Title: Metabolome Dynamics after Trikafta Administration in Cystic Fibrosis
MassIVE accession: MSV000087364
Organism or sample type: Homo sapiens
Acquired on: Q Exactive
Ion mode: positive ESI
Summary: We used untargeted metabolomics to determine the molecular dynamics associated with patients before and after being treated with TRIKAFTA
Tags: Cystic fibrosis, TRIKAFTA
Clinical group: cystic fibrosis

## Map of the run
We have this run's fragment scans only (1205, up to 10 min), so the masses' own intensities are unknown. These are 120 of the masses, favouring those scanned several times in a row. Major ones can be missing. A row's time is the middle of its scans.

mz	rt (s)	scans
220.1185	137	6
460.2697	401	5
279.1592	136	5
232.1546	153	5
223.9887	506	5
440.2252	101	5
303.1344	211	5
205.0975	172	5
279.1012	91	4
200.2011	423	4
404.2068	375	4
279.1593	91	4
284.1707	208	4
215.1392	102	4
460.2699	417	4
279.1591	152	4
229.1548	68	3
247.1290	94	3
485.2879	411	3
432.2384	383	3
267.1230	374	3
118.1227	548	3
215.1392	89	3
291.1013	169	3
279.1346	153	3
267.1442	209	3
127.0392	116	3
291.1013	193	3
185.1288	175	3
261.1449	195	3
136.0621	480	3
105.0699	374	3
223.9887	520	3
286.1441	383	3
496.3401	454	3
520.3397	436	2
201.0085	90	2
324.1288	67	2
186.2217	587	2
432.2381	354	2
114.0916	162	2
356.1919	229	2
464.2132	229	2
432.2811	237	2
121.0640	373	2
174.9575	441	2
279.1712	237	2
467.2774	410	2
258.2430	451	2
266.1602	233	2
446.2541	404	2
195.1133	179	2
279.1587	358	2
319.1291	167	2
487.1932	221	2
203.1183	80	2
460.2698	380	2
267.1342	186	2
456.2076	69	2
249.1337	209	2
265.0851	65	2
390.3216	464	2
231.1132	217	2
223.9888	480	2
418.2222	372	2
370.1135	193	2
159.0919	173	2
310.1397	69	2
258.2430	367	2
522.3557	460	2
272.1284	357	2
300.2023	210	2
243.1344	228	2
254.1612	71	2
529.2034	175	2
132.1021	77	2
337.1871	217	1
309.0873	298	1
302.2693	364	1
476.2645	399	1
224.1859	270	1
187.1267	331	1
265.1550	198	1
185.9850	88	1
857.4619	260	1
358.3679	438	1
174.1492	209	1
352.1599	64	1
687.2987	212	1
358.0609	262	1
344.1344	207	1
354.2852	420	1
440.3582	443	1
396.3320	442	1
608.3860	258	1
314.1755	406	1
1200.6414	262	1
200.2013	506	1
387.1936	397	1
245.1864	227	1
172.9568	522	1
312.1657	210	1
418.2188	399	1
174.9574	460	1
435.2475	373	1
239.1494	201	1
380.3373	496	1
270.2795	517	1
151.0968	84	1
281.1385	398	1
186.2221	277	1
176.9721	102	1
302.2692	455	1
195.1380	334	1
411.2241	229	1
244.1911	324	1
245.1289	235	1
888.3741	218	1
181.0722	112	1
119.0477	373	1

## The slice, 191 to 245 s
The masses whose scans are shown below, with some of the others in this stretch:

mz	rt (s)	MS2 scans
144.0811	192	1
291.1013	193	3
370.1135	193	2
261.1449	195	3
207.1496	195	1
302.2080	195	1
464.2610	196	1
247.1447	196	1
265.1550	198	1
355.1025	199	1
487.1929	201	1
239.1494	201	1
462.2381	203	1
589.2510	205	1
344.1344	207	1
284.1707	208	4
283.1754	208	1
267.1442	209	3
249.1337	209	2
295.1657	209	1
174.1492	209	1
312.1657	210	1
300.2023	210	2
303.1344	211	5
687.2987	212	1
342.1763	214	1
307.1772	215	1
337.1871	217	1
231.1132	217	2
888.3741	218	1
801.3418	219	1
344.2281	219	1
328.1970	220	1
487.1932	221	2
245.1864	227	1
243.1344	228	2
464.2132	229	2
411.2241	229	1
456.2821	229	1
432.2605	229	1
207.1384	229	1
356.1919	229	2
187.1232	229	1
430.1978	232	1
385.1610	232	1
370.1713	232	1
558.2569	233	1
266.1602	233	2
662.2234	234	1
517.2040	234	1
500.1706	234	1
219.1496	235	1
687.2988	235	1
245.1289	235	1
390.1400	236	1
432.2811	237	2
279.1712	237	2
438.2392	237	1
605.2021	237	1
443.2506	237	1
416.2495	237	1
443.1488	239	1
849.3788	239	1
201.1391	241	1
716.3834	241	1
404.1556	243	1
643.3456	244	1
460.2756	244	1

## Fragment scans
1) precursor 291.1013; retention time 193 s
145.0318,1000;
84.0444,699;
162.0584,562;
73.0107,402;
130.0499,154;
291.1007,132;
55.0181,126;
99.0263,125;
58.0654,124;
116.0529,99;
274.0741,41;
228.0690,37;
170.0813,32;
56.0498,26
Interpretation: Tentatively CC=CSCC(NC(=O)CCC(N)C(=O)O)C(=O)O (C11H18N2O5S, [M+H]+). Class: Carboxylic acids and derivatives.
Fragment ions:
  55.0181 = C3H3O+
  58.0654 = C3H8N+
  73.0107 = C3H5S+
  84.0444 = C4H6NO+
  99.0263 = C5H7S+
  116.0529 = C5H10NS+
  130.0499 = C5H8NO3+
  145.0318 = C6H9O2S+
  162.0584 = C6H12NO2S+
  274.0741 = C11H16NO5S+ (loss of NH3)
  291.1007 = C11H19N2O5S+ precursor
Candidates for C11H18N2O5S [M+H]+, with the chance of each:
  CC=CSCC(NC(=O)CCC(N)C(=O)O)C(=O)O, p=0.66
  none of these, p=0.34

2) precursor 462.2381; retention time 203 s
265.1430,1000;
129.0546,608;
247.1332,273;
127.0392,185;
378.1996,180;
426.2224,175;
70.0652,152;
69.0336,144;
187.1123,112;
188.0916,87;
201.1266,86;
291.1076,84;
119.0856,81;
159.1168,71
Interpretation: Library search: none. No confident formula. By mass alone: 159.1168 C12H15+, 129.0546 C6H9O3+, 127.0392 C6H7O3+, 119.0856 C9H11+, 70.0652 C4H8N+, 69.0336 C4H5O+.

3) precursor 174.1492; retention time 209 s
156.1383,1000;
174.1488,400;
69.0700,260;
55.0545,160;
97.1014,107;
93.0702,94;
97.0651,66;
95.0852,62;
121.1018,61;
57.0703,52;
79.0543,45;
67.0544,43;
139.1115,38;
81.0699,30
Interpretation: Tentatively 9-aminononanoic acid, NCCCCCCCCC(=O)O (C9H19NO2, [M+H]+).
Fragment ions:
  55.0545 = C4H7+
  57.0703 = C4H9+
  67.0544 = C5H7+
  69.0700 = C5H9+
  79.0543 = C6H7+
  93.0702 = C7H9+
  95.0852 = C7H11+
  97.0651 = C6H9O+
  97.1014 = C7H13+ (loss of C2H7NO2)
  121.1018 = C9H13+ (loss of 2 H2O + NH3)
  156.1383 = C9H18NO+ (loss of H2O)
  174.1488 = C9H20NO2+ precursor
Candidates for C9H19NO2 [M+H]+, with the chance of each:
  9-aminononanoic acid, NCCCCCCCCC(=O)O, p=0.67
  none of these, p=0.33

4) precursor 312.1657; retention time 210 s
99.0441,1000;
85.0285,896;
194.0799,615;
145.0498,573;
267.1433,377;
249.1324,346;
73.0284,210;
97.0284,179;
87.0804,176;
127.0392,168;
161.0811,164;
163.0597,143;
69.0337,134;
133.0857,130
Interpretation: Ion formula probably C12H26NO8+.
Fragment ions:
  69.0337 = C4H5O+
  73.0284 = C3H5O2+
  85.0285 = C4H5O2+
  87.0804 = C5H11O+
  97.0284 = C5H5O2+
  99.0441 = C5H7O2+
  127.0392 = C6H7O3+
  133.0857 = C6H13O3+
  145.0498 = C6H9O4+
  161.0811 = C7H13O4+
  163.0597 = C6H11O5+
  267.1433 = C11H23O7+ (loss of CH3NO)
Candidates, with the chance of each:
  CCCCC(O)C(=O)OCC1OC(O)C(O)C(O)C1O as [M+NH4]+, p=0.13
  NCCOCCOCCOC1OC(CO)C(O)C(O)C1O as [M+H]+, p=0.09
  ethyl 3-O-glucopyranosyl-butanoate, CCOC(=O)CC(C)OC1OC(CO)C(O)C(O)C1O as [M+NH4]+, p=0.07
  none of these, p=0.71

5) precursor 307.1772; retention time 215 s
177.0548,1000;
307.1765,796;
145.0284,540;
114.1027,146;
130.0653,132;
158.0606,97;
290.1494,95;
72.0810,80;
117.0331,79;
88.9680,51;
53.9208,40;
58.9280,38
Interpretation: [M+H]+ of C15H22N4O3, probably Feruloyl agmatine, COc1cc(C=CC(=O)NCCCCNC(=N)N)ccc1O. Class: Cinnamic acids and derivatives.
Fragment ions:
  72.0810 = C4H10N+
  114.1027 = C5H12N3+ from *CCCCNC(=N)N
  117.0331 = C8H5O+
  130.0653 = C9H8N+
  145.0284 = C9H5O2+
  158.0606 = C10H8NO+
  177.0548 = C10H9O3+ feruloyl acylium
  290.1494 = C15H20N3O3+ (loss of NH3)
  307.1765 = C15H23N4O3+ precursor
Candidates for C15H22N4O3 [M+H]+, with the chance of each:
  Feruloyl agmatine, COc1cc(C=CC(=O)NCCCCNC(=N)N)ccc1O, p=0.76
  none of these, p=0.24

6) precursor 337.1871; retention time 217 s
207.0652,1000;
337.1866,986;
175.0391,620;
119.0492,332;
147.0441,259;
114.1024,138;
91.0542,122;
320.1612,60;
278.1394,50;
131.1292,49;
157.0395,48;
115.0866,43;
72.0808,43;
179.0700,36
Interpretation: Tentatively Sinapoylagmatine, COc1cc(C=CC(=O)NCCCCN=C(N)N)cc(OC)c1O (C16H24N4O4, [M+H]+). Class: Cinnamic acids and derivatives.
Fragment ions:
  72.0808 = C4H10N+
  91.0542 = C7H7+
  114.1024 = C5H12N3+
  115.0866 = C5H11N2O+
  119.0492 = C8H7O+
  131.1292 = C5H15N4+
  147.0441 = C9H7O2+
  157.0395 = C9H5N2O+
  175.0391 = C10H7O3+
  207.0652 = C11H11O4+
  278.1394 = C15H20NO4+ (loss of CH5N3)
  320.1612 = C16H22N3O4+ (loss of NH3)
  337.1866 = C16H25N4O4+ precursor
Candidates for C16H24N4O4 [M+H]+, with the chance of each:
  Sinapoylagmatine, COc1cc(C=CC(=O)NCCCCN=C(N)N)cc(OC)c1O, p=0.64
  none of these, p=0.36

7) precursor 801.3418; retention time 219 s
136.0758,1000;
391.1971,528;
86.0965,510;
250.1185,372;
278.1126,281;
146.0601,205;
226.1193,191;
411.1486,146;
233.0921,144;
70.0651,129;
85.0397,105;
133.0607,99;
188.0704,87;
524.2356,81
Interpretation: Likely formula C36H48N8O13 ([M+H]+, ion C36H49N8O13+). Class: Polypeptides.
Fragment ions:
  70.0651 = C4H8N+
  85.0397 = C3H5N2O+
  86.0965 = C5H12N+
  133.0607 = C4H9N2O3+
  136.0758 = C8H10NO+
  146.0601 = C9H8NO+
  188.0704 = C11H10NO2+
  226.1193 = C10H16N3O3+
  233.0921 = C12H13N2O3+
  250.1185 = C12H16N3O3+
  278.1126 = C11H14N6O3+•

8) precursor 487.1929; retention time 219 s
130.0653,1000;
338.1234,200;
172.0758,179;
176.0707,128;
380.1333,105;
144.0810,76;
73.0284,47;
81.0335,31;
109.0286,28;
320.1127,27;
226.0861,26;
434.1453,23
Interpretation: Likely formula C21H27NO11 ([M+NH4]+, ion C21H31N2O11+).
Fragment ions:
  73.0284 = C3H5O2+
  130.0653 = C9H8N+
  144.0810 = C10H10N+
  172.0758 = C11H10NO+
  176.0707 = C10H10NO2+
  338.1234 = C16H20NO7+
  380.1333 = C18H22NO8+

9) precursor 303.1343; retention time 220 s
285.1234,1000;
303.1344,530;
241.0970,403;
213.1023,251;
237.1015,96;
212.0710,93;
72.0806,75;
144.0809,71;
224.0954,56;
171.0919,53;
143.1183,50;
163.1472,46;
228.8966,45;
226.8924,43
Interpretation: Likely formula C16H18N2O4 ([M+H]+, ion C16H19N2O4+).
Fragment ions:
  72.0806 = C4H10N+
  144.0809 = C10H10N+
  171.0919 = C11H11N2+
  212.0710 = C13H10NO2+ (loss of C3H9NO2)
  213.1023 = C13H13N2O+ (loss of C3H6O3)
  237.1015 = C15H13N2O+
  241.0970 = C14H13N2O2+ (loss of C2H6O2)
  285.1234 = C16H17N2O3+ (loss of H2O)
  303.1344 = C16H19N2O4+ precursor
Candidates for C16H18N2O4 [M+H]+, with the chance of each:
  CC1=C(N2CC2)C(=O)c2c(CO)c(C=CCO)n(C)c2C1=O, p=0.14
  O=C1CC(O)(C(O)CO)C2c3[nH]c4ccccc4c3CCN12, p=0.12
  none of these, p=0.74

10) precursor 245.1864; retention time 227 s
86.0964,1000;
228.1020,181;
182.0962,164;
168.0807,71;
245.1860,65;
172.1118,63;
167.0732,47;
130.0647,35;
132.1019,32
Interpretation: Likely formula C12H24N2O3 ([M+H]+, ion C12H25N2O3+). Class: Carboxylic acids and derivatives.
Fragment ions:
  86.0964 = C5H12N+
  245.1860 = C12H25N2O3+ precursor
Candidates for C12H24N2O3 [M+H]+, with the chance of each:
  Leucylleucine, CC(C)CC(N)C(=O)NC(CC(C)C)C(=O)O, p=0.18
  H-Leu-Ile-OH, CCC(C)C(NC(=O)C(N)CC(C)C)C(=O)O, p=0.06
  Isoleucylisoleucine, CCC(C)C(N)C(=O)NC(C(=O)O)C(C)CC, p=0.04
  none of these, p=0.72

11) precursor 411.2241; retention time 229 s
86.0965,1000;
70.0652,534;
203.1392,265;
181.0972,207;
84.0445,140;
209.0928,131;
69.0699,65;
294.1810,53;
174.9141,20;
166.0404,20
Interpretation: Likely formula C19H30N4O6 ([M+H]+, ion C19H31N4O6+). Class: Polypeptides.
Fragment ions:
  69.0699 = C5H9+
  70.0652 = C4H8N+
  84.0445 = C4H6NO+
  86.0965 = C5H12N+
  181.0972 = C9H13N2O2+
  203.1392 = C9H19N2O3+
  209.0928 = C10H13N2O3+
  294.1810 = C15H24N3O3+
Candidates for C19H30N4O6 [M+H]+, with the chance of each:
  CCC(C)C(NC(=O)C1CCCN1C(=O)C1CCC(=O)N1)C(=O)NC(C)C(=O)O (in silico), p=0.06
  CC(C)CC(NC(=O)C1CCCN1C(=O)C1CCC(=O)N1)C(=O)NC(C)C(=O)O (in silico), p=0.04
  none of these, p=0.90

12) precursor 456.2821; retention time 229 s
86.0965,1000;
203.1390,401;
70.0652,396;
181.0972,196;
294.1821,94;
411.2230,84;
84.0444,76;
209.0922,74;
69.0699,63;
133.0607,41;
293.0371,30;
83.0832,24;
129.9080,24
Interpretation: Ion formula probably C21H38N5O6+.
Fragment ions:
  69.0699 = C5H9+
  70.0652 = C4H8N+
  84.0444 = C4H6NO+
  86.0965 = C5H12N+
  133.0607 = C4H9N2O3+
  181.0972 = C9H13N2O2+
  203.1390 = C9H19N2O3+
  209.0922 = C10H13N2O3+
  294.1821 = C15H24N3O3+
  411.2230 = C19H31N4O6+ (loss of C2H7N)

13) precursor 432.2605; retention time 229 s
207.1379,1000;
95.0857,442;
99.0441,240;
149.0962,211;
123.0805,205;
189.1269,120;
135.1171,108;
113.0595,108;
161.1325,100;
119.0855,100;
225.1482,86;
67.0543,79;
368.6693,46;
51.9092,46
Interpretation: Likely formula C21H34O8 ([M+NH4]+, ion C21H38NO8+).
Fragment ions:
  67.0543 = C5H7+
  95.0857 = C7H11+
  99.0441 = C5H7O2+
  113.0595 = C6H9O2+
  119.0855 = C9H11+
  123.0805 = C8H11O+
  135.1171 = C10H15+
  149.0962 = C10H13O+
  161.1325 = C12H17+
  189.1269 = C13H17O+
  207.1379 = C13H19O2+
  225.1482 = C13H21O3+

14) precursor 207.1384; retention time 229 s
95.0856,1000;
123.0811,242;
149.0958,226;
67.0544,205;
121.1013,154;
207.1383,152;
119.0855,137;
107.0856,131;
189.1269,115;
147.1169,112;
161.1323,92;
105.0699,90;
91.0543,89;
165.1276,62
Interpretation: The ion is C13H19O2+.
Fragment ions:
  67.0544 = C5H7+
  91.0543 = C7H7+
  95.0856 = C7H11+
  105.0699 = C8H9+
  107.0856 = C8H11+
  119.0855 = C9H11+ (loss of C4H8O2)
  121.1013 = C9H13+ (loss of C4H6O2)
  123.0811 = C8H11O+ (loss of C5H8O)
  147.1169 = C11H15+ (loss of C2H4O2)
  149.0958 = C10H13O+ (loss of C3H6O)
  161.1323 = C12H17+ (loss of CH2O2)
  165.1276 = C11H17O+ (loss of C2H2O)
  189.1269 = C13H17O+ (loss of H2O)
  207.1383 = C13H19O2+ precursor

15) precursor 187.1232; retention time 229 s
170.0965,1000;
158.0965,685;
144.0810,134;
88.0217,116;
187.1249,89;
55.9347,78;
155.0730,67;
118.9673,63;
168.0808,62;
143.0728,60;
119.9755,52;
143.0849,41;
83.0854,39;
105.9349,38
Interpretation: Likely formula C12H14N2 ([M+H]+, ion C12H15N2+).
Fragment ions:
  143.0849 = C11H11+ (loss of CH4N2)
  144.0810 = C10H10N+ (loss of C2H5N)
  158.0965 = C11H12N+ (loss of CH3N)
  170.0965 = C12H12N+ (loss of NH3)
  187.1249 = C12H15N2+ precursor

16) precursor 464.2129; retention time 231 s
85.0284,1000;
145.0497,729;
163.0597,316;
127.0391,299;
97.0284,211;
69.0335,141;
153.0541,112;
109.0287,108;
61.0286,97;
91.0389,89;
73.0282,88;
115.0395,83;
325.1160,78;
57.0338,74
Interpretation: Likely formula C20H30O11 ([M+NH4]+, ion C20H34NO11+). Class: Organooxygen compounds.
Fragment ions:
  57.0338 = C3H5O+
  61.0286 = C2H5O2+
  69.0335 = C4H5O+
  73.0282 = C3H5O2+
  85.0284 = C4H5O2+
  91.0389 = C3H7O3+
  97.0284 = C5H5O2+
  109.0287 = C6H5O2+
  115.0395 = C5H7O3+
  127.0391 = C6H7O3+
  145.0497 = C6H9O4+
  153.0541 = C8H9O3+
  163.0597 = C6H11O5+
Candidates for C20H30O11 [M+NH4]+, with the chance of each:
  OCC1OC(OCC2OC(OCCc3ccccc3)C(O)C(O)C2O)C(O)C(O)C1O, p=0.13
  Phenethyl sophoroside, OCC1OC(OC2C(OCCc3ccccc3)OC(CO)C(O)C2O)C(O)C(O)C1O, p=0.07
  none of these, p=0.80

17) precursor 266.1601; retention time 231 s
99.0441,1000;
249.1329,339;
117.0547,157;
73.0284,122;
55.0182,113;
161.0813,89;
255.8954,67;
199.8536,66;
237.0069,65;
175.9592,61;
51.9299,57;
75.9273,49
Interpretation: The ion is C11H24NO6+.
Fragment ions:
  55.0182 = C3H3O+
  73.0284 = C3H5O2+
  99.0441 = C5H7O2+
  117.0547 = C5H9O3+
  161.0813 = C7H13O4+
  249.1329 = C11H21O6+ (loss of NH3)

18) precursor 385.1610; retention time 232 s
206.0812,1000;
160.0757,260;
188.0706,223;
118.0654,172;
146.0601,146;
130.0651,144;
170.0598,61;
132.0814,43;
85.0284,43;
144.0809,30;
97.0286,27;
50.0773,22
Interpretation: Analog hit: Cnidioside A | O=C(O)CCc1cc2ccoc2cc1OC1OC(CO)C(O)C(O)C1O | [M+NH4]+ | delta -0.9840 | +HN -O. 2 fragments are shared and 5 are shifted. Likely C17H21NO8, observed as [M+NH4]+. The link is tentative.
Fragment ions:
  85.0284 = C4H5O2+
  97.0286 = C5H5O2+
  118.0654 = C8H8N+
  132.0814 = C9H10N+
  146.0601 = C9H8NO+
  160.0757 = C10H10NO+
  188.0706 = C11H10NO2+
  206.0812 = C11H12NO3+

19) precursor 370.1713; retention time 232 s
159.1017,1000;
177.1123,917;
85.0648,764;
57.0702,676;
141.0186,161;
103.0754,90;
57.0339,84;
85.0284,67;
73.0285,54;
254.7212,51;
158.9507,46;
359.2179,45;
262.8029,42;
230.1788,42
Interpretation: Likely formula C14H24O10 ([M+NH4]+, ion C14H28NO10+).
Fragment ions:
  57.0339 = C3H5O+
  57.0702 = C4H9+
  73.0285 = C3H5O2+
  85.0284 = C4H5O2+
  85.0648 = C5H9O+
  103.0754 = C5H11O2+
  141.0186 = C6H5O4+
  159.1017 = C8H15O3+
  177.1123 = C8H17O4+

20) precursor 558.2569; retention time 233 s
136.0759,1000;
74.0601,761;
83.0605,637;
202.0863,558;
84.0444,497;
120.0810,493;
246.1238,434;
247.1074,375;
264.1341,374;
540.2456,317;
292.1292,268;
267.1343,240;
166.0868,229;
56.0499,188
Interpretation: Likely formula C27H35N5O8 ([M+H]+, ion C27H36N5O8+). Class: Polypeptides.
Fragment ions:
  56.0499 = C3H6N+
  74.0601 = C3H8NO+
  83.0605 = C4H7N2+
  84.0444 = C4H6NO+
  120.0810 = C8H10N+
  136.0759 = C8H10NO+
  166.0868 = C9H12NO2+
  202.0863 = C12H12NO2+
  246.1238 = C13H16N3O2+
  247.1074 = C13H15N2O3+
  264.1341 = C13H18N3O3+
  267.1343 = C13H19N2O4+
  292.1292 = C14H18N3O4+
  540.2456 = C27H34N5O7+ (loss of H2O)
Candidates for C27H35N5O8 [M+H]+, with the chance of each:
  CC(O)C(NC(=O)C(Cc1ccc(O)cc1)NC(=O)C(N)CCC(N)=O)C(=O)NC(Cc1ccccc1)C(=O)O (in silico), p=0.21
  none of these, p=0.79

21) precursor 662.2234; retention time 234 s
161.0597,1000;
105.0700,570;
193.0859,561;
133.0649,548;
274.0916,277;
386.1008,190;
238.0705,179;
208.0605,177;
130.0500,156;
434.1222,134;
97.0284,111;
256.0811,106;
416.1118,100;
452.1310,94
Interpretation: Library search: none. Ranked ion formulas (unconfirmed): C35H36NO12+, score 0.46. By mass alone: 130.0500 C5H8NO3+, 105.0700 C8H9+, 97.0284 C5H5O2+.

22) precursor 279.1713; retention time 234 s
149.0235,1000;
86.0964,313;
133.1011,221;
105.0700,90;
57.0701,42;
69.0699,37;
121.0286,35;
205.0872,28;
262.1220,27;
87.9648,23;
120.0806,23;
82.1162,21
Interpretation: Likely formula C15H22N2O3 ([M+H]+, ion C15H23N2O3+). Class: Carboxylic acids and derivatives.
Fragment ions:
  57.0701 = C4H9+
  86.0964 = C5H12N+
  105.0700 = C8H9+
  133.1011 = C10H13+
  149.0235 = C8H5O3+

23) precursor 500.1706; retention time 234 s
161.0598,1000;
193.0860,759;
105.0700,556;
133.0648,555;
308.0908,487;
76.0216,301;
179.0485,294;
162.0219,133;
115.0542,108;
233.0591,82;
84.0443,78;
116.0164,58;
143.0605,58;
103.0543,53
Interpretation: Tentatively S-sinapylglutathione, COc1cc(C=CCSCC(NC(=O)CCC(N)C(=O)O)C(=O)NCC(=O)O)cc(OC)c1O or a related isomer (C21H29N3O9S, [M+H]+). Class: Carboxylic acids and derivatives.
Fragment ions:
  76.0216 = C2H6NS+
  84.0443 = C4H6NO+
  103.0543 = C8H7+
  105.0700 = C8H9+
  115.0542 = C9H7+
  116.0164 = C4H6NOS+
  133.0648 = C9H9O+
  143.0605 = C9H7N2+
  161.0598 = C10H9O2+
  162.0219 = C5H8NO3S+
  193.0860 = C11H13O3+
Candidates for C21H29N3O9S [M+H]+, with the chance of each:
  S-sinapylglutathione, COc1cc(C=CCSCC(NC(=O)CCC(N)C(=O)O)C(=O)NCC(=O)O)cc(OC)c1O, p=0.43
  sinapyl-glutathione, COc1cc(C=CCNC(CCC(=O)NC(CS)C(=O)NCC(=O)O)C(=O)O)cc(OC)c1O, p=0.06
  none of these, p=0.51

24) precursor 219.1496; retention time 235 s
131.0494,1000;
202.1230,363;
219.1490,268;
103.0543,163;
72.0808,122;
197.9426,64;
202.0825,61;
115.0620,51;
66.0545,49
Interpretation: Tentatively Cinnamoyl putrescin, NCCCCNC(=O)C=Cc1ccccc1 (C13H18N2O, [M+H]+).
Fragment ions:
  72.0808 = C4H10N+
  103.0543 = C8H7+
  131.0494 = C9H7O+ (loss of C4H12N2)
  202.1230 = C13H16NO+ (loss of NH3)
  219.1490 = C13H19N2O+ precursor
Candidates for C13H18N2O [M+H]+, with the chance of each:
  Cinnamoyl putrescin, NCCCCNC(=O)C=Cc1ccccc1, p=0.67
  none of these, p=0.33

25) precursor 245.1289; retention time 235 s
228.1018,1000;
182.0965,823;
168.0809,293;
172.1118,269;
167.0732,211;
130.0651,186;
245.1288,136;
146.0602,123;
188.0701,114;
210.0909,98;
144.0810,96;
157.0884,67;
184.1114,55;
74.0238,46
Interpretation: The ion is C14H17N2O2+.
Fragment ions:
  74.0238 = C2H4NO2+
  130.0651 = C9H8N+
  144.0810 = C10H10N+
  146.0602 = C9H8NO+ (loss of C5H9NO)
  167.0732 = C12H9N+•
  168.0809 = C12H10N+ (loss of C2H7NO2)
  172.1118 = C12H14N+ (loss of C2H3NO2)
  182.0965 = C13H12N+ (loss of CH5NO2)
  184.1114 = C13H14N+ (loss of CH3NO2)
  188.0701 = C11H10NO2+ (loss of C3H7N)
  210.0909 = C14H12NO+ (loss of H2O + NH3)
  228.1018 = C14H14NO2+ (loss of NH3)
  245.1288 = C14H17N2O2+ precursor

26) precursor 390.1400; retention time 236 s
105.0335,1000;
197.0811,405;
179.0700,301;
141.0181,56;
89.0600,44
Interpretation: Likely formula C16H20O10 ([M+NH4]+, ion C16H24NO10+). Class: Organooxygen compounds.
Fragment ions:
  89.0600 = C4H9O2+
  105.0335 = C7H5O+
  141.0181 = C6H5O4+
  179.0700 = C10H11O3+
  197.0811 = C10H13O4+

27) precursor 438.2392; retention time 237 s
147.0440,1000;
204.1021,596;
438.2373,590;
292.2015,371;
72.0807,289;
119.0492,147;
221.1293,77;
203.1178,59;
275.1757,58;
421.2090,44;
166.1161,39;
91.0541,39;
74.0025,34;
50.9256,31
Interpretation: Tentative: Dicoumaroyl Spermidine (C25H31N3O4, [M+H]+), O=C(C=Cc1ccc(O)cc1)NCCCCNCCCNC(=O)C=Cc1ccc(O)cc1, or a close isomer.
Fragment ions:
  72.0807 = C4H10N+
  119.0492 = C8H7O+
  147.0440 = C9H7O2+
  203.1178 = C12H15N2O+
  204.1021 = C12H14NO2+
  221.1293 = C12H17N2O2+
  275.1757 = C16H23N2O2+
  292.2015 = C16H26N3O2+
  438.2373 = C25H32N3O4+ precursor

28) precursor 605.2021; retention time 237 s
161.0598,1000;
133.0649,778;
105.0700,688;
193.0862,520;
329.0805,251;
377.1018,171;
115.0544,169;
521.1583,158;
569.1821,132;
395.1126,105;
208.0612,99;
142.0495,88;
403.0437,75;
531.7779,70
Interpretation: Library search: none. Ranked ion formulas (unconfirmed): C33H33O11+, score 0.85. If right, neutral C33H32O11, [M+H]+. If C33H33O11+: assigned product ions: 569.1821 C33H29O9+, 521.1583 C32H25O7+, 395.1126 C22H19O7+, 377.1018 C22H17O6+, 329.0805 C21H13O4+, 193.0862 C11H13O3+, 161.0598 C10H9O2+, 133.0649 C9H9O+, 115.0544 C9H7+, 105.0700 C8H9+.

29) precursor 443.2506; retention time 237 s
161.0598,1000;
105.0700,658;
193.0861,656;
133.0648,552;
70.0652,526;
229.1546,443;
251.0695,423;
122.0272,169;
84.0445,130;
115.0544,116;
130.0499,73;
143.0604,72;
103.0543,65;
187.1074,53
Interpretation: Likely formula C20H34N4O7 ([M+H]+, ion C20H35N4O7+). Class: Polypeptides. This scan alone may not settle the call.
Fragment ions:
  70.0652 = C4H8N+
  84.0445 = C4H6NO+
  103.0543 = C8H7+
  105.0700 = C8H9+
  115.0544 = C9H7+
  130.0499 = C5H8NO3+
  133.0648 = C9H9O+
  143.0604 = C9H7N2+
  161.0598 = C10H9O2+
  187.1074 = C8H15N2O3+
  193.0861 = C11H13O3+
  229.1546 = C11H21N2O3+

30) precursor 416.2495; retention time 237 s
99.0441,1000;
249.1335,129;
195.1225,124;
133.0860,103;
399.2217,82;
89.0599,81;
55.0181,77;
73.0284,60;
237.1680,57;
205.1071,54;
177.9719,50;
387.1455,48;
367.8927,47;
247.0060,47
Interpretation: Likely formula C17H34O10 ([M+NH4]+, ion C17H38NO10+). Class: Carboxylic acids and derivatives.
Fragment ions:
  55.0181 = C3H3O+
  73.0284 = C3H5O2+
  89.0599 = C4H9O2+
  99.0441 = C5H7O2+
  133.0860 = C6H13O3+
  195.1225 = C8H19O5+
  205.1071 = C9H17O5+
  399.2217 = C17H35O10+ (loss of NH3)
Candidates for C17H34O10 [M+NH4]+, with the chance of each:
  O=C(O)CCOCCOCCOCCOCCOCCOCCOCCO, p=0.16
  O=C(CCOCCOCCOCCO)OCCOCCOCCOCCO (in silico), p=0.11
  O=C(CCOCCOCCOCCOCCO)OCCOCCOCCO (in silico), p=0.06
  none of these, p=0.67

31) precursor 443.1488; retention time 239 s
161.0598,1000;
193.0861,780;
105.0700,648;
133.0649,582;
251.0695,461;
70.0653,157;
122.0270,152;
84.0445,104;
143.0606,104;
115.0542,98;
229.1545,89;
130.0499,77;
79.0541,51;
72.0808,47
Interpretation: Likely formula C19H26N2O8S ([M+H]+, ion C19H27N2O8S+).
Fragment ions:
  70.0653 = C4H8N+
  72.0808 = C4H10N+
  79.0541 = C6H7+
  84.0445 = C4H6NO+
  105.0700 = C8H9+
  115.0542 = C9H7+
  122.0270 = C3H8NO2S+
  130.0499 = C5H8NO3+
  133.0649 = C9H9O+
  143.0606 = C9H7N2+
  161.0598 = C10H9O2+
  193.0861 = C11H13O3+
  229.1545 = C11H21N2O3+
Candidates for C19H26N2O8S [M+H]+, with the chance of each:
  N-gamma-glutamyl-S-sinapyl-cysteine, COc1cc(C=CCSCC(NC(=O)CCC(N)C(=O)O)C(=O)O)cc(OC)c1O, p=0.27
  none of these, p=0.73

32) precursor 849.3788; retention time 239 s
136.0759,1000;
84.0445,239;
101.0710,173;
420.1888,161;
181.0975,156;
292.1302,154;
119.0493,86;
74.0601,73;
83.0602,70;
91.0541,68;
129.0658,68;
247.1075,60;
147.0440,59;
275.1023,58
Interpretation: Likely formula C41H52N8O12 ([M+H]+, ion C41H53N8O12+). Class: Polypeptides.
Fragment ions:
  74.0601 = C3H8NO+
  83.0602 = C4H7N2+
  84.0445 = C4H6NO+
  91.0541 = C7H7+
  101.0710 = C4H9N2O+
  119.0493 = C8H7O+
  129.0658 = C5H9N2O2+
  136.0759 = C8H10NO+
  147.0440 = C9H7O2+
  181.0975 = C9H13N2O2+
  247.1075 = C13H15N2O3+
  275.1023 = C14H15N2O4+
  420.1888 = C19H26N5O6+
Candidates for C41H52N8O12 [M+H]+, with the chance of each:
  CC(O)C(NC(=O)C(Cc1ccc(O)cc1)NC(=O)C(CCC(N)=O)NC(=O)C(CCC(N)=O)NC(=O)C(N)Cc1ccc(O)cc1)C(=O)NC(Cc1ccccc1)C(=O)O (in silico), p=0.17
  none of these, p=0.83

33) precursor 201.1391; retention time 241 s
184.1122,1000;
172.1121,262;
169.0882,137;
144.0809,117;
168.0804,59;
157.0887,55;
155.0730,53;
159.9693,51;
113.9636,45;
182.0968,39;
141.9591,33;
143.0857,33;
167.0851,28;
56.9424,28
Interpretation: Likely formula C13H16N2 ([M+H]+, ion C13H17N2+).
Fragment ions:
  144.0809 = C10H10N+ (loss of C3H7N)
  169.0882 = C12H11N+•
  172.1121 = C12H14N+ (loss of CH3N)
  184.1122 = C13H14N+ (loss of NH3)

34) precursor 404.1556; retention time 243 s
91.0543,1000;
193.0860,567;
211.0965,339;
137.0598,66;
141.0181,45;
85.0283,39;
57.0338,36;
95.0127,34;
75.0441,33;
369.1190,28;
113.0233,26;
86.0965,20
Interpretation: Likely formula C17H22O10 ([M+NH4]+, ion C17H26NO10+). Class: Organooxygen compounds.
Fragment ions:
  91.0543 = C7H7+
  137.0598 = C8H9O2+
  141.0181 = C6H5O4+
  193.0860 = C11H13O3+
  211.0965 = C11H15O4+
Candidates for C17H22O10 [M+NH4]+, with the chance of each:
  O=C(Cc1ccccc1)OCC(CO)OC1OC(C(=O)O)C(O)C(O)C1O (in silico), p=0.07
  O=C(Cc1ccccc1)OCC(O)COC1OC(C(=O)O)C(O)C(O)C1O (in silico), p=0.04
  none of these, p=0.89

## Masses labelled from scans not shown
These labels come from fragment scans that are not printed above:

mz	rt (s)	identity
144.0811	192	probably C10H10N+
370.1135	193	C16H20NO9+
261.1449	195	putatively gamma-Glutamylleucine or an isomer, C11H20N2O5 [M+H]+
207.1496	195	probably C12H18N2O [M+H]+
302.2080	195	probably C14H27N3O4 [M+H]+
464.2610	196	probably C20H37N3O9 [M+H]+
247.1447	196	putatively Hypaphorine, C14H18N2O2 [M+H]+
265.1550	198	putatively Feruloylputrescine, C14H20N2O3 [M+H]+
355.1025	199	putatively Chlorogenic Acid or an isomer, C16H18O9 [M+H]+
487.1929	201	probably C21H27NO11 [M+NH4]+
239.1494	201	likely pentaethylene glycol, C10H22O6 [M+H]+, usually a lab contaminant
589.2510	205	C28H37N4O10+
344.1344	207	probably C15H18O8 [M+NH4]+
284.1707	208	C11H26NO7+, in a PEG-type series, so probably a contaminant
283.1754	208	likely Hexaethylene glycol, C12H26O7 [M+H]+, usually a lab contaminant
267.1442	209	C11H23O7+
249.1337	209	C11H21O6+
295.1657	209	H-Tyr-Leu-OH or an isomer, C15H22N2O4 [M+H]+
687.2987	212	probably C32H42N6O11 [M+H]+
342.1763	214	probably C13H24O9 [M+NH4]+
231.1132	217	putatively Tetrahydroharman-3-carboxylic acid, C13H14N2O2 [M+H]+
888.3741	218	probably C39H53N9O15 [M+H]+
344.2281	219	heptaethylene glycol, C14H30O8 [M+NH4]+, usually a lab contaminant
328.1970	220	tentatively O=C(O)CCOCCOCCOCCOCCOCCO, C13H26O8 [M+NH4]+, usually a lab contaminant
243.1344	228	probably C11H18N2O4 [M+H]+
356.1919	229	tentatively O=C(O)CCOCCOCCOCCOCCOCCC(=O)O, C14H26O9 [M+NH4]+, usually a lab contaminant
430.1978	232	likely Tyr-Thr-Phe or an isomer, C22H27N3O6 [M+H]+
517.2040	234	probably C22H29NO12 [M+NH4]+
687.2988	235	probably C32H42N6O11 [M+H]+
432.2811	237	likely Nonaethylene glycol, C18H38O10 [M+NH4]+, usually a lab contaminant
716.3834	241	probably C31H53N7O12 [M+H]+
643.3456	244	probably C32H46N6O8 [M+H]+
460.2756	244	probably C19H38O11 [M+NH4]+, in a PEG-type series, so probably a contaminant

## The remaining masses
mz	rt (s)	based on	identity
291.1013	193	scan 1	tentatively CC=CSCC(NC(=O)CCC(N)C(=O)O)C(=O)O, C11H18N2O5S [M+H]+
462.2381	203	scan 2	not assigned
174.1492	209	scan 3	tentatively 9-aminononanoic acid, C9H19NO2 [M+H]+
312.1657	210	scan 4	tentatively C12H26NO8+
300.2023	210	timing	probably [M+NH4]+ of the molecule that gives 283.1754 (likely Hexaethylene glycol), usually a lab contaminant
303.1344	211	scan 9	probably C16H18N2O4 [M+H]+
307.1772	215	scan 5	likely Feruloyl agmatine, C15H22N4O3 [M+H]+
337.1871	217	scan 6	tentatively Sinapoylagmatine, C16H24N4O4 [M+H]+
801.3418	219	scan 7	probably C36H48N8O13 [M+H]+
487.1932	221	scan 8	probably C21H27NO11 [M+NH4]+
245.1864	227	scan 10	probably C12H24N2O3 [M+H]+
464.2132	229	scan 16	probably C20H30O11 [M+NH4]+
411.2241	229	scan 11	probably C19H30N4O6 [M+H]+
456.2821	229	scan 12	tentatively C21H38N5O6+
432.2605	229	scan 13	probably C21H34O8 [M+NH4]+
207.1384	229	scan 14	C13H19O2+
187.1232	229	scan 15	probably C12H14N2 [M+H]+
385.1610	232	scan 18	probably C17H21NO8 [M+NH4]+
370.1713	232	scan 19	probably C14H24O10 [M+NH4]+
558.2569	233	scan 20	probably C27H35N5O8 [M+H]+
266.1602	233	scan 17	C11H24NO6+
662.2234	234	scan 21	not assigned
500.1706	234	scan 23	tentatively S-sinapylglutathione or an isomer, C21H29N3O9S [M+H]+
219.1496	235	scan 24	tentatively Cinnamoyl putrescin, C13H18N2O [M+H]+
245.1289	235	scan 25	C14H17N2O2+
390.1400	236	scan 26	probably C16H20O10 [M+NH4]+
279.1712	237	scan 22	probably C15H22N2O3 [M+H]+
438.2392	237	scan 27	tentatively Dicoumaroyl Spermidine or an isomer, C25H31N3O4 [M+H]+
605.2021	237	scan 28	not assigned
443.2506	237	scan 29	probably C20H34N4O7 [M+H]+
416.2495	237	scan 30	probably C17H34O10 [M+NH4]+, in a PEG-type series, so probably a contaminant
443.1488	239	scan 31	probably C19H26N2O8S [M+H]+
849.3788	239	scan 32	probably C41H52N8O12 [M+H]+
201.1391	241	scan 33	probably C13H16N2 [M+H]+
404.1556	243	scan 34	probably C17H22O10 [M+NH4]+

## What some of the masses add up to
- At 208 s, 2 masses probably come from one molecule, likely Hexaethylene glycol (C12H26O7), usually a lab contaminant: 283.1754 [M+H]+ and 300.2023 [M+NH4]+.